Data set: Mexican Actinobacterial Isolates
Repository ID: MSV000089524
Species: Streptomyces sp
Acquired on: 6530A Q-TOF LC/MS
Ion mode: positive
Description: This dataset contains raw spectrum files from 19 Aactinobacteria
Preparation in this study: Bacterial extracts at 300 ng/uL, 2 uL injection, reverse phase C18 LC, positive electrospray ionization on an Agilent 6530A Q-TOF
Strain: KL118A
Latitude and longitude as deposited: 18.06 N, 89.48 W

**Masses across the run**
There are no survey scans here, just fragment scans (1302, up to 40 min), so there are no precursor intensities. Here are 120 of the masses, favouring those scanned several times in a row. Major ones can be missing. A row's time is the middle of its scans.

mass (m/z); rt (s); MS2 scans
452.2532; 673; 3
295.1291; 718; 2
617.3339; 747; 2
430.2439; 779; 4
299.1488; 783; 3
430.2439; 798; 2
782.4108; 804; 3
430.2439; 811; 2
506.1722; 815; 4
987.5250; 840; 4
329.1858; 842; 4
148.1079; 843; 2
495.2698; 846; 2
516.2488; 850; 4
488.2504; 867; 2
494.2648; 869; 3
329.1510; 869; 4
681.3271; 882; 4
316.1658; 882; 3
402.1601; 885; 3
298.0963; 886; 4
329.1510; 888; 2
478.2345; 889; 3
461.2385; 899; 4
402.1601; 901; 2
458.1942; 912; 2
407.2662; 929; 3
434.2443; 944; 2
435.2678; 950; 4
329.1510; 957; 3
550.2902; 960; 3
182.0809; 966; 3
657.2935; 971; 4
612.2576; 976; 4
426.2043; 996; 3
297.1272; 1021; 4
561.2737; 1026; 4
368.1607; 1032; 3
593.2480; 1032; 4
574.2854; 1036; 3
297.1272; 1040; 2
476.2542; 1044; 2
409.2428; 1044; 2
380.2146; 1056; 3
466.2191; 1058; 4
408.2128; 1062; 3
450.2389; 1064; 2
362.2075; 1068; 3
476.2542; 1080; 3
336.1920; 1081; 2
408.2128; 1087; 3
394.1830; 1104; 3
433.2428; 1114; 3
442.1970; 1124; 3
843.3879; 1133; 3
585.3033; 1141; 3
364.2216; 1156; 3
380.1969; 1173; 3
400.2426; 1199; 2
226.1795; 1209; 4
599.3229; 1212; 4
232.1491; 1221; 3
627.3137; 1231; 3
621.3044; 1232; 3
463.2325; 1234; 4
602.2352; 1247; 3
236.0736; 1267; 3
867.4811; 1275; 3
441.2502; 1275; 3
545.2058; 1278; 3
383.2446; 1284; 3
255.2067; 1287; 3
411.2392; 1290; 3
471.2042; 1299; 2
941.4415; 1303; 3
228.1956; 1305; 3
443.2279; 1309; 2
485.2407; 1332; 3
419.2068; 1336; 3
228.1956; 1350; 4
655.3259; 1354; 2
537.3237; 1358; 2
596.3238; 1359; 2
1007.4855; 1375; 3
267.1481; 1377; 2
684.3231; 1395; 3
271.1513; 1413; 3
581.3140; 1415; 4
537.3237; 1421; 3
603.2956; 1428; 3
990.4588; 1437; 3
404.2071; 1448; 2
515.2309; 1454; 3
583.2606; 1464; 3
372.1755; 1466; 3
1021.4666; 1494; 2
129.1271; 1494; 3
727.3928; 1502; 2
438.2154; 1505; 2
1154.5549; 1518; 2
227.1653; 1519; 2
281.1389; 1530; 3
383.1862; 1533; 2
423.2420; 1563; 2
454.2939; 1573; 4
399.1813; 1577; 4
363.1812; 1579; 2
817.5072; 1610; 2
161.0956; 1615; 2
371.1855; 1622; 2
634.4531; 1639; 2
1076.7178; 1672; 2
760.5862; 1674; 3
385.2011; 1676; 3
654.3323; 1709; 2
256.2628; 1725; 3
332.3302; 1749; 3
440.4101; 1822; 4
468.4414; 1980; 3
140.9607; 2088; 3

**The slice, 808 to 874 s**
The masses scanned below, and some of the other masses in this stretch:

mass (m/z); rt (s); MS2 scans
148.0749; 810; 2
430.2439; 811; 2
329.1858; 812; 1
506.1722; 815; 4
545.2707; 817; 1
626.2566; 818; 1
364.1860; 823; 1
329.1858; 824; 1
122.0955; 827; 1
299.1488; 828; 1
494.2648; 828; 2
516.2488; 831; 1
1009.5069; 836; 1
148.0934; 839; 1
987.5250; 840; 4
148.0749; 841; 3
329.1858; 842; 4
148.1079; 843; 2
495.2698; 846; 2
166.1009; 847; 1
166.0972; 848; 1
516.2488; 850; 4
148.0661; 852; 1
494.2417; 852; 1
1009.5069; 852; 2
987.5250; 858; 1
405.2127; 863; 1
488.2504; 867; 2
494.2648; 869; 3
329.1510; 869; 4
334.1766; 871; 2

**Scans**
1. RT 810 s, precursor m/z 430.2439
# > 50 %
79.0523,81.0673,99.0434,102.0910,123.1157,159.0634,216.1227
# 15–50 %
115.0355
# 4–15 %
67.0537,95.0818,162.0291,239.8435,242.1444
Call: Likely COC(=O)CCC(=O)OCCN1C(C)(C)CC(OC(=O)CCC(=O)OC)CC1(C)C (C21H35NO8, [M+H]+).
Chance of each structure for C21H35NO8 [M+H]+: COC(=O)CCC(=O)OCCN1C(C)(C)CC(OC(=O)CCC(=O)OC)CC1(C)C: 73% | something else: 27%
Peak formulas, by exact mass: m/z 216.1227 C10H18NO4+ | m/z 159.0634 C7H11O4+ | m/z 123.1157 C9H15+ | m/z 102.0910 C5H12NO+ | m/z 99.0434 C5H7O2+ | m/z 79.0523 C6H7+ | m/z 67.0537 C5H7+

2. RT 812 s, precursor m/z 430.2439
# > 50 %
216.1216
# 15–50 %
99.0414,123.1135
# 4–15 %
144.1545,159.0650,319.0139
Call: [M+H]+ of C21H35NO8; best candidate, uncertain: COC(=O)CCC(=O)OCCN1C(C)(C)CC(OC(=O)CCC(=O)OC)CC1(C)C. A better scan would help confirm this.
Chance of each structure for C21H35NO8 [M+H]+: COC(=O)CCC(=O)OCCN1C(C)(C)CC(OC(=O)CCC(=O)OC)CC1(C)C: 68% | something else: 32%
Peak formulas, by exact mass: m/z 216.1216 C10H18NO4+ | m/z 159.0650 C7H11O4+

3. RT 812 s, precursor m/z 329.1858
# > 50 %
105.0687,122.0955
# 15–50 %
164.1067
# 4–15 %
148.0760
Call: The ion is C19H25N2O3+.
Peak formulas, by exact mass: m/z 164.1067 C10H14NO+ loss of C9H11NO2 | m/z 148.0760 C9H10NO+ loss of C10H15NO2 | m/z 122.0955 C8H12N+ | m/z 105.0687 C8H9+

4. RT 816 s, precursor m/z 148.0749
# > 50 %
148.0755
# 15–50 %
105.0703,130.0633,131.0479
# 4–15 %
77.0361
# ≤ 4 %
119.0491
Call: The ion is C9H10NO+.
Peak formulas, by exact mass: m/z 148.0755 C9H10NO+ precursor | m/z 131.0479 C9H7O+ loss of NH3 | m/z 130.0633 C9H8N+ loss of H2O | m/z 119.0491 C8H7O+ loss of CH3N | m/z 105.0703 C8H9+ loss of HNCO

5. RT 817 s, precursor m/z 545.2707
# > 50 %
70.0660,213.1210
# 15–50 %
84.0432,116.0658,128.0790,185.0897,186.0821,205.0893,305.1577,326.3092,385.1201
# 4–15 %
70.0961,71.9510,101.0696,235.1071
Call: Fragments with one fitting formula: 101.0696 C4H9N2O+, 70.0660 C4H8N+.

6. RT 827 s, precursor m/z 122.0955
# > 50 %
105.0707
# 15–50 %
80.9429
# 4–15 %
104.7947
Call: Tentative composition C8H12N+.
Peak formulas, by exact mass: m/z 105.0707 C8H9+ loss of NH3

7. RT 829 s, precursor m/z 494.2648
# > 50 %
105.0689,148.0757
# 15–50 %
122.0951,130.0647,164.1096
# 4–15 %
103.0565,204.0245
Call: Tentative composition C28H36N3O5+.
Peak formulas, by exact mass: m/z 148.0757 C9H10NO+ | m/z 130.0647 C9H8N+ | m/z 122.0951 C8H12N+ | m/z 105.0689 C8H9+

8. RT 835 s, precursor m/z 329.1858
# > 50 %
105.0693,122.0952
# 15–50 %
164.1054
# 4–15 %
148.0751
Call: The ion is C19H25N2O3+.
Peak formulas, by exact mass: m/z 164.1054 C10H14NO+ loss of C9H11NO2 | m/z 148.0751 C9H10NO+ loss of C10H15NO2 | m/z 122.0952 C8H12N+ | m/z 105.0693 C8H9+

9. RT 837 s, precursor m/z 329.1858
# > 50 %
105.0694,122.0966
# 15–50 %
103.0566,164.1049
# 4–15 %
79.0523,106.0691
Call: The ion is C19H25N2O3+.
Peak formulas, by exact mass: m/z 164.1049 C10H14NO+ loss of C9H11NO2 | m/z 122.0966 C8H12N+ | m/z 105.0694 C8H9+ | m/z 79.0523 C6H7+

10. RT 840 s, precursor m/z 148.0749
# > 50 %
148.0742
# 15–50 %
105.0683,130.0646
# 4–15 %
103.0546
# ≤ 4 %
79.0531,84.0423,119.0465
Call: The ion is C9H10NO+.
Peak formulas, by exact mass: m/z 148.0742 C9H10NO+ precursor | m/z 130.0646 C9H8N+ loss of H2O | m/z 119.0465 C8H7O+ loss of CH3N | m/z 105.0683 C8H9+ loss of HNCO | m/z 103.0546 C8H7+ loss of CH3NO | m/z 84.0423 C4H6NO+ loss of C5H4 | m/z 79.0531 C6H7+ loss of C3H3NO

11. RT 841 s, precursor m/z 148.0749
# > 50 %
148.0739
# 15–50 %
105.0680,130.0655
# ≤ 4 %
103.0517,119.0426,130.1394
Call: The ion is C9H10NO+.
Peak formulas, by exact mass: m/z 148.0739 C9H10NO+ precursor | m/z 130.0655 C9H8N+ loss of H2O | m/z 105.0680 C8H9+ loss of HNCO | m/z 103.0517 C8H7+ loss of CH3NO

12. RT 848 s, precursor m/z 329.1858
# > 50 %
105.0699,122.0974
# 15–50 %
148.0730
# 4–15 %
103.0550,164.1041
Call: The ion is C19H25N2O3+.
Peak formulas, by exact mass: m/z 164.1041 C10H14NO+ loss of C9H11NO2 | m/z 148.0730 C9H10NO+ loss of C10H15NO2 | m/z 122.0974 C8H12N+ | m/z 105.0699 C8H9+ | m/z 103.0550 C8H7+

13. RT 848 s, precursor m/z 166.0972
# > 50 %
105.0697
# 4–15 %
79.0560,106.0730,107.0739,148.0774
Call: Tentative formulas, best first: C8H12N3O+ 0.12.

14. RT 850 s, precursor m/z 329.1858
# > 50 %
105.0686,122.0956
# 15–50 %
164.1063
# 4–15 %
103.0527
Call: The ion is C19H25N2O3+.
Peak formulas, by exact mass: m/z 164.1063 C10H14NO+ loss of C9H11NO2 | m/z 122.0956 C8H12N+ | m/z 105.0686 C8H9+ | m/z 103.0527 C8H7+

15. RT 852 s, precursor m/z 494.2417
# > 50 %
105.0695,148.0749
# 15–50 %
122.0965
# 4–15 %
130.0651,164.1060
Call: Fragments with one fitting formula: 122.0965 C8H12N+. Tentative formulas, best first: C25H36NO9+ 0.12.

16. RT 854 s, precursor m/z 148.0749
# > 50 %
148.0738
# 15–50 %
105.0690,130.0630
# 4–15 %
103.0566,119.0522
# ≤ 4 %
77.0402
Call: [M+H]+ of C9H9NO; a weak lead is OC1=NCCc2ccccc21 or something close to it.
Chance of each structure for C9H9NO [M+H]+: OC1=NCCc2ccccc21: 39% | something else: 61%
Peak formulas, by exact mass: m/z 148.0738 C9H10NO+ precursor | m/z 130.0630 C9H8N+ loss of H2O | m/z 105.0690 C8H9+ loss of HNCO

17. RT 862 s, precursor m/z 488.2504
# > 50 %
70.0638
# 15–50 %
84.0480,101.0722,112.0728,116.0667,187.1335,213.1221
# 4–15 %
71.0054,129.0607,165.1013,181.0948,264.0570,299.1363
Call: Tentative composition C24H34N5O6+.
Chance of each structure for C24H33N5O6 [M+H]+: NC(=O)CCC(N)C(=O)NC(Cc1ccccc1)C(=O)N1CCCC1C(=O)N1CCCC1C(=O)O (in silico): 10% | something else: 90%
Peak formulas, by exact mass: m/z 213.1221 C10H17N2O3+ | m/z 187.1335 C10H19O3+ | m/z 181.0948 C9H13N2O2+ | m/z 165.1013 C9H13N2O+ | m/z 70.0638 C4H8N+

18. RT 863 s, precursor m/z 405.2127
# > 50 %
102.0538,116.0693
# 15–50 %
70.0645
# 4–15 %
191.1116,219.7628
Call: Fragments with one fitting formula: 116.0693 C5H10NO2+, 102.0538 C4H8NO2+, 70.0645 C4H8N+. Tentative formulas, best first: C20H29N4O5+ 0.12.

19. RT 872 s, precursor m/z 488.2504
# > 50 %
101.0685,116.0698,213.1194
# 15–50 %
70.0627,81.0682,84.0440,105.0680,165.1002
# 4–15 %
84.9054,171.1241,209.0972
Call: Fragments with one fitting formula: 116.0698 C5H10NO2+, 101.0685 C4H9N2O+.

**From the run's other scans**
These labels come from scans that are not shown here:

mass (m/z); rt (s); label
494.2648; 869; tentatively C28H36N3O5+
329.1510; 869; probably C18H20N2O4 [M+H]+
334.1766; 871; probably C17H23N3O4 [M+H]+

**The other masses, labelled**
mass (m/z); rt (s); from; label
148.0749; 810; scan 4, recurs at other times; C9H10NO+ (perhaps background, or a peak's tail)
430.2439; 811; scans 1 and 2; likely COC(=O)CCC(=O)OCCN1C(C)(C)CC(OC(=O)CCC(=O)OC)CC1(C)C, C21H35NO8 [M+H]+, usually a lab contaminant
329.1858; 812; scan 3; C19H25N2O3+
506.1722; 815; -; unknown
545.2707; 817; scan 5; unknown
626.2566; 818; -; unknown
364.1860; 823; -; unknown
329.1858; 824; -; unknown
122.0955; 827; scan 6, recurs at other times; tentatively C8H12N+ (perhaps background, or a peak's tail)
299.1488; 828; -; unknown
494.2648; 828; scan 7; tentatively C28H36N3O5+
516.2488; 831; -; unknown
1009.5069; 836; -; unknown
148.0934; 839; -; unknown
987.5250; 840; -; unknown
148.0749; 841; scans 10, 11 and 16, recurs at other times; tentatively OC1=NCCc2ccccc21 or an isomer, C9H9NO [M+H]+ (perhaps background, or a peak's tail)
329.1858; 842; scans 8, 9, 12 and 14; C19H25N2O3+
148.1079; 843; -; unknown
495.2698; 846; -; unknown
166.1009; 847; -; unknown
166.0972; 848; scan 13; unknown
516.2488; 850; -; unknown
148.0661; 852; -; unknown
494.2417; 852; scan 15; unknown
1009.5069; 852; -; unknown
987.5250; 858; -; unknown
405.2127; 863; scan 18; unknown
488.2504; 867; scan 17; tentatively C24H34N5O6+